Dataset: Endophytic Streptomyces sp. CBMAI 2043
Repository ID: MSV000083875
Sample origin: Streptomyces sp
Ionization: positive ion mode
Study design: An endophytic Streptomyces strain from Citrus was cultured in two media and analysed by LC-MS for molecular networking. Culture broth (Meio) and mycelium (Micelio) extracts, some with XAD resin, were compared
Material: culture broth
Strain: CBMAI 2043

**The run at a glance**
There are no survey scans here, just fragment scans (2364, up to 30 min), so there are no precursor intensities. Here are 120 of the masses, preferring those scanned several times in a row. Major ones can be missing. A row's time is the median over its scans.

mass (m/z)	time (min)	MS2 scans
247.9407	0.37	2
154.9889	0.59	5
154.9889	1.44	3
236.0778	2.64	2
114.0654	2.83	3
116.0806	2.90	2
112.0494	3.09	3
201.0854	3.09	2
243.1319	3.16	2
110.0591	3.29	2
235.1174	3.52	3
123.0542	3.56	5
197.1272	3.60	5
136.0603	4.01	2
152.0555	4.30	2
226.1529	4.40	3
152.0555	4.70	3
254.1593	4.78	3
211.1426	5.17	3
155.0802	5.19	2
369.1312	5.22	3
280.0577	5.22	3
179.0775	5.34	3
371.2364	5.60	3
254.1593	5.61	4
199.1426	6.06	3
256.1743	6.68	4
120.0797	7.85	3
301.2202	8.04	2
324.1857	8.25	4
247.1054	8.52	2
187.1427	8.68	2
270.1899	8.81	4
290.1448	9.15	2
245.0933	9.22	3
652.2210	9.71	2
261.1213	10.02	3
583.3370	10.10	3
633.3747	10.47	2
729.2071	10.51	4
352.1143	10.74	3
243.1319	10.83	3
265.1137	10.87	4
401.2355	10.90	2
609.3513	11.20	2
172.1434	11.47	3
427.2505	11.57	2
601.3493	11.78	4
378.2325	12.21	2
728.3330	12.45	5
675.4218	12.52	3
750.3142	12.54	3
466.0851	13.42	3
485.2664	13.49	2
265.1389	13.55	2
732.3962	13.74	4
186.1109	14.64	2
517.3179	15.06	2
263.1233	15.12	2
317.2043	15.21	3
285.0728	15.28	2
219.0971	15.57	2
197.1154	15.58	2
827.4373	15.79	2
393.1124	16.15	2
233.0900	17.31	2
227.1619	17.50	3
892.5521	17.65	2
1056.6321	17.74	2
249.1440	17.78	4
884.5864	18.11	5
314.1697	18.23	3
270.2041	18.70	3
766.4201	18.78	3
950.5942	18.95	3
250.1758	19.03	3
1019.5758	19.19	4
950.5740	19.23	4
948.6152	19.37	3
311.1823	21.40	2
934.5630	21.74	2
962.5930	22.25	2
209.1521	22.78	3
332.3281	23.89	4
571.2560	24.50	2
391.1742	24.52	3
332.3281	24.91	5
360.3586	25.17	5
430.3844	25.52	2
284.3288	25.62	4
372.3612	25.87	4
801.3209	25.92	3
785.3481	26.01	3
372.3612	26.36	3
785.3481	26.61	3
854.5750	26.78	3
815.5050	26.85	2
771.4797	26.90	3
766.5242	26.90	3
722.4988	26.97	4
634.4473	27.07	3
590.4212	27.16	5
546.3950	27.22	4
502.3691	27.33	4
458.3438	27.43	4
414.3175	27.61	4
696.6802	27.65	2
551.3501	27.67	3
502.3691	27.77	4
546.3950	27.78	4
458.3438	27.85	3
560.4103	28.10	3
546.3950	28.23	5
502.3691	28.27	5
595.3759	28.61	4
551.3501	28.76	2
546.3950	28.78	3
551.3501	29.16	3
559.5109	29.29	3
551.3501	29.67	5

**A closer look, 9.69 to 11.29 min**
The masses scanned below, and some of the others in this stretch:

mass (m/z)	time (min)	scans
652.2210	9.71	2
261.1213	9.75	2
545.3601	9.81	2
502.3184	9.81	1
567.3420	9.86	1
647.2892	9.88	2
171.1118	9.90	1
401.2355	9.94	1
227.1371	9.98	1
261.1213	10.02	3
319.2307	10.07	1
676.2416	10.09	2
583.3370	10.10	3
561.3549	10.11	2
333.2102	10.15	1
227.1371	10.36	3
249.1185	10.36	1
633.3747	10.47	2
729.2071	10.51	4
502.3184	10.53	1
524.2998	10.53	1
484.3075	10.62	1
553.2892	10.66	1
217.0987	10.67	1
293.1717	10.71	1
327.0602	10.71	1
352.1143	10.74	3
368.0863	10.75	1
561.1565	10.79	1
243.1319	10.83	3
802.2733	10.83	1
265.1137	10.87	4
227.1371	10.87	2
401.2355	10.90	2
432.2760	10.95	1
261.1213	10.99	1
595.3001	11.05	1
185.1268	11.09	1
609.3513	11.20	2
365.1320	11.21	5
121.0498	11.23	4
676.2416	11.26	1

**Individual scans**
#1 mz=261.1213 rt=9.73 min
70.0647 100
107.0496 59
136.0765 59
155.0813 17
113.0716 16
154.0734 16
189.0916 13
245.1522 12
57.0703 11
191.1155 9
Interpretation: [M+H]+ of C14H16N2O3. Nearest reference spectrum cyclo(tyrosyl-prolyl), Oc1ccc(CC2N=C(O)C3CCCN3C2=O)cc1; the fit is partial, so an isomer is as likely. Belongs to Carboxylic acids and derivatives.
Peaks: 70.0647 C4H8N+ (C10H9NO3 lost); 107.0496 C7H7O+ (C7H10N2O2 lost); 113.0716 C5H9N2O+ (C9H8O2 lost); 136.0765 C8H10NO+ (C6H7NO2 lost); 154.0734 C7H10N2O2+•; 155.0813 C7H11N2O2+ (C7H6O lost)

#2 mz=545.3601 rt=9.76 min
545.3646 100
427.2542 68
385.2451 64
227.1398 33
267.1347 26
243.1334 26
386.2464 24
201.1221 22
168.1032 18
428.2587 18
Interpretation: Tentatively CC(=O)N(O)CCCCCNC(=O)CCC(=O)NCCCCCNC(=O)CCC(=O)N(O)CCCCCN or a related isomer (C25H48N6O7, [M+H]+). Confidence 0.52. Class: Fatty Acyls.
Structure candidates for C25H48N6O7 [M+H]+, most likely first: CC(=O)N(O)CCCCCNC(=O)CCC(=O)NCCCCCNC(=O)CCC(=O)N(O)CCCCCN 0.28; CC(=O)N(O)CCCCCNC(=O)CCC(=O)N(O)CCCCCNC(=O)CCC(=O)NCCCCCN 0.12; none of these 0.60
Peaks: 227.1398 C11H19N2O3+; 243.1334 C11H19N2O4+; 385.2451 C18H33N4O5+ (C7H16N2O2 lost); 427.2542 C20H35N4O6+ (C5H14N2O lost); 545.3646 precursor

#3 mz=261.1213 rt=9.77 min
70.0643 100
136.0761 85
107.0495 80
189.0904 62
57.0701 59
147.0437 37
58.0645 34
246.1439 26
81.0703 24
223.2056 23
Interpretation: Tentatively cyclo(tyrosyl-prolyl), O=C1NC(Cc2ccc(O)cc2)C(=O)N2CCCC12 or a related isomer (C14H16N2O3, [M+H]+). Confidence 0.58. Class: Carboxylic acids and derivatives.
Peaks: 57.0701 C4H9+; 58.0645 C3H8N+; 70.0643 C4H8N+ (C10H9NO3 lost); 81.0703 C6H9+ (C8H8N2O3 lost); 107.0495 C7H7O+ (C7H10N2O2 lost); 136.0761 C8H10NO+ (C6H7NO2 lost); 147.0437 C9H7O2+ (C5H10N2O lost); 189.0904 C12H13O2+ (C2H4N2O lost)

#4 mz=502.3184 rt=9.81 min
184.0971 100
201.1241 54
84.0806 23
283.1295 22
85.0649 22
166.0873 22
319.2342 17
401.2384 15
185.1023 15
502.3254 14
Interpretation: Tentatively NCCCCCN(O)C(=O)CCC(=O)NCCCCCN(O)C(=O)CCC(=O)NCCCCC=O or a related isomer (C23H43N5O7, [M+H]+). Confidence 0.52. Class: Fatty Acyls.
Structure candidates for C23H43N5O7 [M+H]+, most likely first: NCCCCCN(O)C(=O)CCC(=O)NCCCCCN(O)C(=O)CCC(=O)NCCCCC=O 0.40; none of these 0.60
Peaks: 84.0806 C5H10N+; 85.0649 C5H9O+; 166.0873 C9H12NO2+; 184.0971 C9H14NO3+; 201.1241 C9H17N2O3+; 283.1295 C13H19N2O5+; 319.2342 C14H31N4O4+ (C9H13NO3 lost); 401.2384 C18H33N4O6+ (C5H11NO lost); 502.3254 precursor

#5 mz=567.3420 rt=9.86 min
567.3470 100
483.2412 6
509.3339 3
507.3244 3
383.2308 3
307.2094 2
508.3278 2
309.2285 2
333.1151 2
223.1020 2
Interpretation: Appears at about the same time as scan 2, and the two masses fit one molecule, C25H48N6O7, as [M+H]+ there and [M+Na]+ here. The ion is then C25H48N6NaO7+.

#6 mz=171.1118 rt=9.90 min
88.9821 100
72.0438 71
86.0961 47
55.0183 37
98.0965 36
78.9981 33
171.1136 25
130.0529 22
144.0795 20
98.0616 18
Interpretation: Ion formula probably C8H15N2O2+. Much of the strong signal is not assigned to this ion.

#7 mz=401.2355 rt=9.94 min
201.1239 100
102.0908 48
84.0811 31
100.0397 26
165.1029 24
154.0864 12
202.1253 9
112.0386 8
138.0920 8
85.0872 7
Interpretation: Composition C18H33N4O6+; not identified further. Confidence 1.00. Class: Macrolactams.
Peaks: 84.0811 C5H10N+; 100.0397 C4H6NO2+; 102.0908 C5H12NO+; 112.0386 C5H6NO2+; 138.0920 C8H12NO+; 154.0864 C8H12NO2+; 165.1029 C9H13N2O+; 201.1239 C9H17N2O3+

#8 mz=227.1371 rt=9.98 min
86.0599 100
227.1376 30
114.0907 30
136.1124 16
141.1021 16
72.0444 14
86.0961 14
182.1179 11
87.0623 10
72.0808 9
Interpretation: C11H18N2O3, [M+H]+: cyclo(L-Leu-L-4-Hyp) or an isomer (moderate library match). CC(C)CC1NC(=O)C2CC(O)CN2C1=O. Class: Organic acids and derivatives > Carboxylic acids and derivatives.
Peaks: 72.0444 C3H6NO+ (C8H13NO2 lost); 86.0599 C4H8NO+ (C7H11NO2 lost); 86.0961 C5H12N+ (C6H7NO3 lost); 114.0907 C6H12NO+ (C5H7NO2 lost); 136.1124 C9H14N+ (C2H5NO3 lost); 182.1179 C10H16NO2+ (CH3NO lost); 227.1376 precursor

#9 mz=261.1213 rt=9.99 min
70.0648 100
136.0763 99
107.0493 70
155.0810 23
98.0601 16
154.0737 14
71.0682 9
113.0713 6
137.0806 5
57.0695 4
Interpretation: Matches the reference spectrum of cyclo(tyrosyl-prolyl). Formula C14H16N2O3, ion [M+H]+, structure O=C1C(Cc2ccc(O)cc2)N=C(O)C2CCCN12. Belongs to Organic acids and derivatives > Carboxylic acids and derivatives.
Peaks: 70.0648 C4H8N+ pyrrolinium (proline/pyrrolidine immonium); 98.0601 C5H8NO+ (C9H9NO2 lost); 107.0493 C7H7O+ hydroxybenzyl; 113.0713 C5H9N2O+ (C9H8O2 lost); 136.0763 C8H10NO+ tyrosine immonium; 154.0737 C7H10N2O2+•; 155.0810 C7H11N2O2+ (piece *C1N=C(O)C2CCCN2C1=O)

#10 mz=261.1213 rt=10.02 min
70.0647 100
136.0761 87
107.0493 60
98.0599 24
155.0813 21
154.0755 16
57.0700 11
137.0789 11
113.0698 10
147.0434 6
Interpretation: Neutral formula C14H16N2O3 ([M+H]+); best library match cyclo(tyrosyl-prolyl), SMILES O=C1C(Cc2ccc(O)cc2)N=C(O)C2CCCN12. Class: Organic acids and derivatives / Carboxylic acids and derivatives.
Peaks: 70.0647 C4H8N+ pyrrolinium (proline/pyrrolidine immonium); 98.0599 C5H8NO+ (C9H9NO2 lost); 107.0493 C7H7O+ hydroxybenzyl; 136.0761 C8H10NO+ tyrosine immonium; 147.0434 C9H7O2+ (C5H10N2O lost); 155.0813 C7H11N2O2+ (piece *C1N=C(O)C2CCCN2C1=O)

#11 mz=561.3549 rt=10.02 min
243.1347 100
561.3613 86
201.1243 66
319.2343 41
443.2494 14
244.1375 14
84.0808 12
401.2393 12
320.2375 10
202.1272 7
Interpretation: Likely deferoxamine, CC(=O)N(O)CCCCCNC(=O)CCC(=O)N(O)CCCCCNC(=O)CCC(=O)N(O)CCCCCN (C25H48N6O8, [M+H]+). Confidence 0.83. Class: Fatty Acyls.
Structure candidates for C25H48N6O8 [M+H]+, most likely first: deferoxamine, CC(=O)N(O)CCCCCNC(=O)CCC(=O)N(O)CCCCCNC(=O)CCC(=O)N(O)CCCCCN 0.83; none of these 0.17
Peaks: 84.0808 C5H10N+; 201.1243 C9H17N2O3+; 319.2343 C14H31N4O4+ (piece *N(O)CCCCCNC(=O)CCC(=O)N(O)CCCCCN); 401.2393 C18H33N4O6+ (C7H16N2O2 lost); 443.2494 C20H35N4O7+ (C5H14N2O lost); 561.3613 precursor

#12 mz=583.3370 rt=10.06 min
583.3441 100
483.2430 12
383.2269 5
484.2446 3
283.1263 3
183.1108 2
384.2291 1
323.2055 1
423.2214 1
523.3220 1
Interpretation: Elutes with scan 11, and the two masses fit one molecule, C25H48N6O8, as [M+H]+ there and [M+Na]+ here. [M+Na]+ of C25H48N6O8: deferoxamine, CC(=O)N(O)CCCCCNC(=O)CCC(=O)N(O)CCCCCNC(=O)CCC(=O)N(O)CCCCCN, or an isomer much like it. Confidence 0.99. Class: Fatty Acyls.
Structure candidates for C25H48N6O8 [M+Na]+, most likely first: deferoxamine, CC(=O)N(O)CCCCCNC(=O)CCC(=O)N(O)CCCCCNC(=O)CCC(=O)N(O)CCCCCN 0.36; CCCC(CNC(=O)CCC(=O)N(O)CCCCCN)N(O)C(=O)CCC(=O)NCCCCCN(O)C(C)=O 0.10; CCC(=O)N(C(=O)N(O)CCCCCN)C(CC)CCN(O)C(=O)CCC(=O)NCCCCCN(O)C(C)=O 0.09; CC(=O)ONCCCCCNC(=O)CCC(=O)N(O)CCCCCNC(=O)CCC(=O)N(O)CCCCCN 0.08; none of these 0.37
Peaks: 183.1108 C7H16N2NaO2+; 483.2430 C20H36N4NaO8+ (C5H12N2 lost); 523.3220 C23H44N6NaO6+ (C2H4O2 lost); 583.3441 precursor

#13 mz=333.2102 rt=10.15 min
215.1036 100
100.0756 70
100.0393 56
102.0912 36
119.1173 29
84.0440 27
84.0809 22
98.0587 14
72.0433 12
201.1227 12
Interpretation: Candidate ion formulas, none certain: C14H29N4O5+, score 0.65. If right, neutral C14H28N4O5, [M+H]+. Under C14H29N4O5+: assigned product ions: 215.1036 C9H15N2O4+, 201.1227 C9H17N2O3+, 119.1173 C5H15N2O+, 102.0912 C5H12NO+, 100.0756 C5H10NO+, 100.0393 C4H6NO2+, 84.0809 C5H10N+, 84.0440 C4H6NO+.

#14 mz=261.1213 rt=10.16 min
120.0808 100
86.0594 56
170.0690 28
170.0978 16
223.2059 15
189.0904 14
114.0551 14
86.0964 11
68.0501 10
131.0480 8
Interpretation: Composition C14H17N2O3+; not identified further. Confidence 1.00. Class: Carboxylic acids and derivatives.
Peaks: 68.0501 C4H6N+ (C10H11NO3 lost); 86.0594 C4H8NO+ (C10H9NO2 lost); 86.0964 C5H12N+ (C9H5NO3 lost); 114.0551 C5H8NO2+ (C9H9NO lost); 120.0808 C8H10N+ (C6H7NO3 lost); 170.0690 C7H10N2O3+•; 189.0904 C12H13O2+ (C2H4N2O lost)

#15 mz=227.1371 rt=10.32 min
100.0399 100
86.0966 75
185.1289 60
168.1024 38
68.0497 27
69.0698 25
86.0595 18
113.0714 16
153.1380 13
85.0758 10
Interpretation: C11H19N2O3+; most likely C11H18N2O3 as [M+H]+. No structure assigned. Confidence 0.72.
Peaks: 68.0497 C4H6N+ (C7H13NO3 lost); 69.0698 C5H9+ (C6H10N2O3 lost); 85.0758 C4H9N2+ (C7H10O3 lost); 86.0595 C4H8NO+ (C7H11NO2 lost); 86.0966 C5H12N+ (C6H7NO3 lost); 100.0399 C4H6NO2+ (C7H13NO lost); 113.0714 C5H9N2O+ (C6H10O2 lost); 153.1380 C9H17N2+ (C2H2O3 lost); 168.1024 C9H14NO2+ (C2H5NO lost); 185.1289 C9H17N2O2+ (C2H2O lost)

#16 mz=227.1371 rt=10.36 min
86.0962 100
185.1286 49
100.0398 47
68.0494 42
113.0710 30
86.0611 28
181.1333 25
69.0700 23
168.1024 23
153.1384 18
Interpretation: C11H19N2O3+; most likely C11H18N2O3 as [M+H]+. No structure assigned. Confidence 0.70.
Peaks: 68.0494 C4H6N+ (C7H13NO3 lost); 69.0700 C5H9+ (C6H10N2O3 lost); 86.0611 C4H8NO+ (C7H11NO2 lost); 86.0962 C5H12N+ (C6H7NO3 lost); 100.0398 C4H6NO2+ (C7H13NO lost); 113.0710 C5H9N2O+ (C6H10O2 lost); 153.1384 C9H17N2+ (C2H2O3 lost); 168.1024 C9H14NO2+ (C2H5NO lost); 181.1333 C10H17N2O+ (CH2O2 lost); 185.1286 C9H17N2O2+ (C2H2O lost)

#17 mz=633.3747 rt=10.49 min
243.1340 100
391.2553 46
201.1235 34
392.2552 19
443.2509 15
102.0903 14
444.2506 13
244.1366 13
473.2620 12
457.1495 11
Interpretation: C28H53N6O10+; most likely C28H52N6O10 as [M+H]+. No structure assigned. Confidence 0.90.
Structure candidates for C28H52N6O10 [M+H]+, most likely first: CC(=O)N(O)CCCCCNC(=O)CCC(=O)N(O)CCCCCNC(=O)CCC(=O)N(O)CCCCCNC(=O)C(C)O (in silico) 0.20; none of these 0.80
Peaks: 201.1235 C9H17N2O3+; 243.1340 C11H19N2O4+; 391.2553 C17H35N4O6+; 392.2552 C21H34N3O4+; 443.2509 C20H35N4O7+ (C8H18N2O3 lost); 473.2620 C21H37N4O8+ (C7H16N2O2 lost)

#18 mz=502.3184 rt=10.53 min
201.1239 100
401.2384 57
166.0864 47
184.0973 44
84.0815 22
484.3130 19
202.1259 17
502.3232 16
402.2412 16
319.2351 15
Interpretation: Tentatively NCCCCCN(O)C(=O)CCC(=O)NCCCCCN(O)C(=O)CCC(=O)NCCCCC=O or a related isomer (C23H43N5O7, [M+H]+). Confidence 0.52. Class: Fatty Acyls.
Structure candidates for C23H43N5O7 [M+H]+, most likely first: NCCCCCN(O)C(=O)CCC(=O)NCCCCCN(O)C(=O)CCC(=O)NCCCCC=O 0.41; none of these 0.59
Peaks: 84.0815 C5H10N+; 166.0864 C9H12NO2+; 184.0973 C9H14NO3+; 201.1239 C9H17N2O3+; 319.2351 C14H31N4O4+ (C9H13NO3 lost); 401.2384 C18H33N4O6+ (C5H11NO lost); 484.3130 C23H42N5O6+ (H2O lost); 502.3232 precursor

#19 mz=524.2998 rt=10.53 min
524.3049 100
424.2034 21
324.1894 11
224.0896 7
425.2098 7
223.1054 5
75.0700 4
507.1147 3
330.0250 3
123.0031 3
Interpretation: Comes out with scan 18, and the two masses fit one molecule, C23H43N5O7, as [M+H]+ there and [M+Na]+ here. That would make the ion C23H43N5NaO7+.

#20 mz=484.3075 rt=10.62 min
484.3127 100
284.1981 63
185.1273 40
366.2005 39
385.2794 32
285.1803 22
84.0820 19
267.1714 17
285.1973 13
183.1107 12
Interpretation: Unknown.

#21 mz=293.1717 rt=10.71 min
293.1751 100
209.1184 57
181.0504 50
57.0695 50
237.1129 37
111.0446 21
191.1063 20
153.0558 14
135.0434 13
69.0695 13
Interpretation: Best formula C17H24O4 as [M+H]+; not identified further.
Peaks: 57.0695 C4H9+; 69.0695 C5H9+; 111.0446 C6H7O2+ (C11H18O2 lost); 135.0434 C8H7O2+ (C9H18O2 lost); 153.0558 C8H9O3+ (C9H16O lost); 181.0504 C9H9O4+ (C8H16 lost); 191.1063 C12H15O2+ (C5H10O2 lost); 209.1184 C12H17O3+ (C5H8O lost); 237.1129 C13H17O4+ (C4H8 lost); 293.1751 precursor

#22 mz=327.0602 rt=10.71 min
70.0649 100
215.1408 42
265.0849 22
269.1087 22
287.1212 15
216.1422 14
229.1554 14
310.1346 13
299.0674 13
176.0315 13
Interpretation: Neutral losses: CO to 299.0674. By mass alone: 70.0649 C4H8N+. Often a marker: 70.0649 (proline immonium); isomers are possible.

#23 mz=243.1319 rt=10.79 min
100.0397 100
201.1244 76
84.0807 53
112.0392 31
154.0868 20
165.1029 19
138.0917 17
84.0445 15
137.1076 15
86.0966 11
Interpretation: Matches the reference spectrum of UNII-73HDP58ZFK. Formula C11H18N2O4, ion [M+H]+, structure CC(=O)N(O)CCCCCN1C(=O)CCC1=O. Could also be CC(=O)N(O)CCCCCn1c(O)ccc1O. (Carboxylic acids and derivatives).
Peaks: 84.0445 C4H6NO+ (C7H13NO3 lost); 84.0807 C5H10N+ (C6H9NO4 lost); 100.0397 C4H6NO2+ (C7H13NO2 lost); 112.0392 C5H6NO2+ (C6H13NO2 lost); 137.1076 C8H13N2+ (C3H6O4 lost); 138.0917 C8H12NO+ (C3H7NO3 lost); 154.0868 C8H12NO2+ (C3H7NO2 lost); 165.1029 C9H13N2O+ (C2H6O3 lost); 201.1244 C9H17N2O3+ (C2H2O lost)

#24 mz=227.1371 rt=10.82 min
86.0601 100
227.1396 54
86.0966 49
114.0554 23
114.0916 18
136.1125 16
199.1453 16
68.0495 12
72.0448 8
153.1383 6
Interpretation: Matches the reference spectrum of cyclo(L-Leu-L-4-Hyp). Formula C11H18N2O3, ion [M+H]+, structure CC(C)CC1NC(=O)C2CC(O)CN2C1=O. Regioisomers cannot be ruled out by MS2. Belongs to Carboxylic acids and derivatives.
Peaks: 68.0495 C4H6N+ (C7H13NO3 lost); 72.0448 C3H6NO+ (C8H13NO2 lost); 86.0601 C4H8NO+ (C7H11NO2 lost); 86.0966 C5H12N+ (C6H7NO3 lost); 114.0554 C5H8NO2+ (C6H11NO lost); 114.0916 C6H12NO+ (C5H7NO2 lost); 136.1125 C9H14N+ (C2H5NO3 lost); 153.1383 C9H17N2+ (C2H2O3 lost); 199.1453 C10H19N2O2+ (CO lost); 227.1396 precursor

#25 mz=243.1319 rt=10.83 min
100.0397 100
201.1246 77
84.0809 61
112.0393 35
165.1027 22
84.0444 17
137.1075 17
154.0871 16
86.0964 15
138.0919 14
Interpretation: C11H19N2O4+; most likely C11H18N2O4 as [M+H]+. No structure assigned. Confidence 0.98. Class: Carboxylic acids and derivatives.
Structure candidates for C11H18N2O4 [M+H]+, most likely first: UNII-73HDP58ZFK, CC(=O)N(O)CCCCCN1C(=O)CCC1=O 0.15; none of these 0.85
Peaks: 84.0444 C4H6NO+ (C7H13NO3 lost); 84.0809 C5H10N+ (C6H9NO4 lost); 86.0964 C5H12N+ (C6H7NO4 lost); 100.0397 C4H6NO2+ (C7H13NO2 lost); 112.0393 C5H6NO2+ (C6H13NO2 lost); 137.1075 C8H13N2+ (C3H6O4 lost); 138.0919 C8H12NO+ (C3H7NO3 lost); 154.0871 C8H12NO2+ (C3H7NO2 lost); 165.1027 C9H13N2O+ (C2H6O3 lost); 201.1246 C9H17N2O3+ (C2H2O lost)

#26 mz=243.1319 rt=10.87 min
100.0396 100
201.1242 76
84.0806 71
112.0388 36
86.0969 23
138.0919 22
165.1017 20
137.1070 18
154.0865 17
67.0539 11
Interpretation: C11H19N2O4+; most likely C11H18N2O4 as [M+H]+. No structure assigned. Confidence 0.98. Class: Carboxylic acids and derivatives.
Structure candidates for C11H18N2O4 [M+H]+, most likely first: UNII-73HDP58ZFK, CC(=O)N(O)CCCCCN1C(=O)CCC1=O 0.15; none of these 0.85
Peaks: 67.0539 C5H7+ (C6H12N2O4 lost); 84.0806 C5H10N+ (C6H9NO4 lost); 86.0969 C5H12N+ (C6H7NO4 lost); 100.0396 C4H6NO2+ (C7H13NO2 lost); 112.0388 C5H6NO2+ (C6H13NO2 lost); 137.1070 C8H13N2+ (C3H6O4 lost); 138.0919 C8H12NO+ (C3H7NO3 lost); 154.0865 C8H12NO2+ (C3H7NO2 lost); 165.1017 C9H13N2O+ (C2H6O3 lost); 201.1242 C9H17N2O3+ (C2H2O lost)

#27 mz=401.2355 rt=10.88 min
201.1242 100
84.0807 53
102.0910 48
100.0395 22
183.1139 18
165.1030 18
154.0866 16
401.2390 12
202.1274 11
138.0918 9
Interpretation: Composition C18H33N4O6+; not identified further. Confidence 1.00. Class: Macrolactams.
Peaks: 84.0807 C5H10N+; 100.0395 C4H6NO2+; 102.0910 C5H12NO+; 138.0918 C8H12NO+; 154.0866 C8H12NO2+; 165.1030 C9H13N2O+; 183.1139 C9H15N2O2+; 201.1242 C9H17N2O3+; 401.2390 precursor

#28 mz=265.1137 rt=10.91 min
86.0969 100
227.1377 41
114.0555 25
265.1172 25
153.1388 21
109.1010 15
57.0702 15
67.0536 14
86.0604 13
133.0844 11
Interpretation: Comes out with scan 23, and the two masses fit one molecule, C11H18N2O4, as [M+H]+ there and [M+Na]+ here. The ion is then C11H18N2NaO4+.
Peaks: 57.0702 C4H9+; 67.0536 C5H7+ (C6H11N2NaO4 lost); 86.0604 C4H8NO+ (C7H10NNaO3 lost); 86.0969 C5H12N+ (C6H6NNaO4 lost); 109.1010 C8H13+ (C3H5N2NaO4 lost); 114.0555 C5H8NO2+ (C6H10NNaO2 lost); 153.1388 C9H17N2+ (C2HNaO4 lost); 265.1172 precursor

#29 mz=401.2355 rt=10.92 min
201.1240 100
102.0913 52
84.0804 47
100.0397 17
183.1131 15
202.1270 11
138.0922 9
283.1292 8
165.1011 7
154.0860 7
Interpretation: Composition C18H33N4O6+; not identified further. Confidence 1.00. Class: Macrolactams.
Peaks: 84.0804 C5H10N+; 100.0397 C4H6NO2+; 102.0913 C5H12NO+; 138.0922 C8H12NO+; 154.0860 C8H12NO2+; 183.1131 C9H15N2O2+; 201.1240 C9H17N2O3+; 283.1292 C13H19N2O5+ (C5H14N2O lost)

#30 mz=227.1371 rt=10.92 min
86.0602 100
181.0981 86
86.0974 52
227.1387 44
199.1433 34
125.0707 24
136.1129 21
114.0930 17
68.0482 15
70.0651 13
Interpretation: C11H19N2O3+; most likely C11H18N2O3 as [M+H]+. No structure assigned. Confidence 0.94. Class: Carboxylic acids and derivatives.
Structure candidates for C11H18N2O3 [M+H]+, most likely first: cyclo(L-Leu-L-4-Hyp), CC(C)CC1NC(=O)C2CC(O)CN2C1=O 0.16; CCC(C)C1NC(=O)C2CC(O)CN2C1=O 0.13; CC(C)CC1NC(=O)C2C(O)CCN2C1=O 0.10; CCC(C)C1NC(=O)C2C(O)CCN2C1=O 0.09; CCC(C)C1NC(=O)C2CCC(O)N2C1=O 0.05; none of these 0.47
Peaks: 70.0651 C4H8N+ (C7H11NO3 lost); 86.0602 C4H8NO+ (C7H11NO2 lost); 86.0974 C5H12N+ (C6H7NO3 lost); 125.0707 C6H9N2O+ (C5H10O2 lost); 136.1129 C9H14N+ (C2H5NO3 lost); 181.0981 C9H13N2O2+ (C2H6O lost); 227.1387 precursor

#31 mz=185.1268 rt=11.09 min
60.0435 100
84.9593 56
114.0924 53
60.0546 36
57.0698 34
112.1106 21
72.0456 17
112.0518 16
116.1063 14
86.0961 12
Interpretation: C9H17N2O2+; most likely C9H16N2O2 as [M+H]+. No structure assigned.

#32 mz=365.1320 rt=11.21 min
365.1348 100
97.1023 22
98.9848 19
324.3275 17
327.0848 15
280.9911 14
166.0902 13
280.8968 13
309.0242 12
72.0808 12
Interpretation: By mass alone: 72.0808 C4H10N+.

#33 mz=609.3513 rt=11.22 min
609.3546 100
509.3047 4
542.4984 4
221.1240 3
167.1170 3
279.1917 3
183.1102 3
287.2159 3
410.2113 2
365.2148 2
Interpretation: Ion formula probably C27H50N6NaO8+. Another ion of the same compound would help confirm this. Confidence 0.60.
Peaks: 167.1170 C7H13N5+•; 183.1102 C7H16N2NaO2+; 221.1240 C7H17N4O4+; 287.2159 C10H28N6NaO2+; 509.3047 C22H42N6NaO6+ (C5H8O2 lost); 609.3546 precursor

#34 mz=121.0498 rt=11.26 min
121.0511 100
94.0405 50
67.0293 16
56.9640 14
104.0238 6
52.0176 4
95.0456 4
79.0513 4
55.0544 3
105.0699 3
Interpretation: [M+H]+ of C5H4N4; best candidate, uncertain: Purine, c1ncc2nc[nH]c2n1. Confidence 0.70.
Structure candidates for C5H4N4 [M+H]+, most likely first: Purine, c1ncc2nc[nH]c2n1 0.70; 2,4,7,8-tetrazabicyclo[4.2.1]nona-1(8),2,4,6(9)-tetraene, C1=NC=Nc2cc1[nH]n2 0.03; none of these 0.27
Peaks: 52.0176 C3H2N+ (C2H3N3 lost); 67.0293 C3H3N2+ (C2H2N2 lost); 94.0405 C4H4N3+ (HCN lost); 121.0511 precursor

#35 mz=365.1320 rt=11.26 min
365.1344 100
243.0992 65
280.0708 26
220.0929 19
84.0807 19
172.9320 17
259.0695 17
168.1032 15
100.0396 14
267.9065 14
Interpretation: By mass alone: 100.0396 C4H6NO2+, 84.0807 C5H10N+. Often a marker: 84.0807 (lysine or pipecolate immonium); isomers are possible.

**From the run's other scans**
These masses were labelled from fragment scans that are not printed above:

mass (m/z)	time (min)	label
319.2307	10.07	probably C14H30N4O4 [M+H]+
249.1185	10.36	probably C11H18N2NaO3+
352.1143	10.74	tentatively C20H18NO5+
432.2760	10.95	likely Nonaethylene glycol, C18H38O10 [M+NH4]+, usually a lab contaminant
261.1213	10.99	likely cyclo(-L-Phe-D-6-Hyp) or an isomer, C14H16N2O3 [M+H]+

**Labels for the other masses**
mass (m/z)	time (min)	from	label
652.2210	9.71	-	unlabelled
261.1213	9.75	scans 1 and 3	tentatively cyclo(tyrosyl-prolyl) or an isomer, C14H16N2O3 [M+H]+
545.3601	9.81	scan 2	tentatively CC(=O)N(O)CCCCCNC(=O)CCC(=O)NCCCCCNC(=O)CCC(=O)N(O)CCCCCN or an isomer, C25H48N6O7 [M+H]+
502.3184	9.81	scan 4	tentatively NCCCCCN(O)C(=O)CCC(=O)NCCCCCN(O)C(=O)CCC(=O)NCCCCC=O or an isomer, C23H43N5O7 [M+H]+
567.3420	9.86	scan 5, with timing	probably [M+Na]+ of the molecule that gives 545.3601 (C25H48N6O7)
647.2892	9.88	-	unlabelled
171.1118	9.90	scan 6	tentatively C8H15N2O2+ (the spectrum may be mixed)
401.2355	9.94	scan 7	C18H33N4O6+
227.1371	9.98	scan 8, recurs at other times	tentatively cyclo(L-Leu-L-4-Hyp) or an isomer, C11H18N2O3 [M+H]+ (perhaps background, or a peak's tail)
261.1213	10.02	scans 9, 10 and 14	putatively cyclo(tyrosyl-prolyl), C14H16N2O3 [M+H]+
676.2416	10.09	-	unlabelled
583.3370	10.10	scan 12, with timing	probably [M+Na]+ of the molecule that gives 561.3549 (likely deferoxamine)
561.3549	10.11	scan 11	likely deferoxamine, C25H48N6O8 [M+H]+
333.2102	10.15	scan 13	unlabelled
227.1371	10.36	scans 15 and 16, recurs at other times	probably C11H18N2O3 [M+H]+ (perhaps background, or a peak's tail)
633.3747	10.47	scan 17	probably C28H52N6O10 [M+H]+
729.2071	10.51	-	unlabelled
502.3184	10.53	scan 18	tentatively NCCCCCN(O)C(=O)CCC(=O)NCCCCCN(O)C(=O)CCC(=O)NCCCCC=O or an isomer, C23H43N5O7 [M+H]+
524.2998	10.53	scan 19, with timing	probably [M+Na]+ of the molecule that gives 502.3184 (C23H43N5O7)
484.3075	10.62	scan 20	unlabelled
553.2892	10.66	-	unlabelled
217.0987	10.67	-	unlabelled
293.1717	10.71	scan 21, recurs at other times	probably C17H24O4 [M+H]+ (perhaps background, or a peak's tail)
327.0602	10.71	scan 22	unlabelled
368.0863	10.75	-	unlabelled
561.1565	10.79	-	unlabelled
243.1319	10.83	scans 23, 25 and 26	putatively UNII-73HDP58ZFK or an isomer, C11H18N2O4 [M+H]+
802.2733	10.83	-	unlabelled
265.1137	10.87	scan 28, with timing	probably [M+Na]+ of the molecule that gives 243.1319 (putatively UNII-73HDP58ZFK or an isomer)
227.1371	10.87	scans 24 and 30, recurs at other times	putatively cyclo(L-Leu-L-4-Hyp) or an isomer, C11H18N2O3 [M+H]+ (perhaps background, or a peak's tail)
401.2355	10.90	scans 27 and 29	C18H33N4O6+
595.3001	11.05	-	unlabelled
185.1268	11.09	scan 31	probably C9H16N2O2 [M+H]+
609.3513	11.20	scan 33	tentatively C27H50N6NaO8+
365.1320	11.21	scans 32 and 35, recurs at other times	unlabelled (perhaps background, or a peak's tail)
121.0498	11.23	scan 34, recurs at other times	tentatively Purine, C5H4N4 [M+H]+ (perhaps background, or a peak's tail)
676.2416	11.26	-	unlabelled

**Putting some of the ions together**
- At 9.81 min, 2 masses probably come from one molecule, tentatively CC(=O)N(O)CCCCCNC(=O)CCC(=O)NCCCCCNC(=O)CCC(=O)N(O)CCCCCN or an isomer (C25H48N6O7): 545.3601 [M+H]+ and 567.3420 [M+Na]+.
- At 10.11 min, 2 masses probably come from one molecule, likely deferoxamine (C25H48N6O8): 561.3549 [M+H]+ and 583.3370 [M+Na]+.
- At 10.53 min, 2 masses probably come from one molecule, tentatively NCCCCCN(O)C(=O)CCC(=O)NCCCCCN(O)C(=O)CCC(=O)NCCCCC=O or an isomer (C23H43N5O7): 502.3184 [M+H]+ and 524.2998 [M+Na]+.
- At 10.83 min, 2 masses probably come from one molecule, putatively UNII-73HDP58ZFK or an isomer (C11H18N2O4): 243.1319 [M+H]+ and 265.1137 [M+Na]+.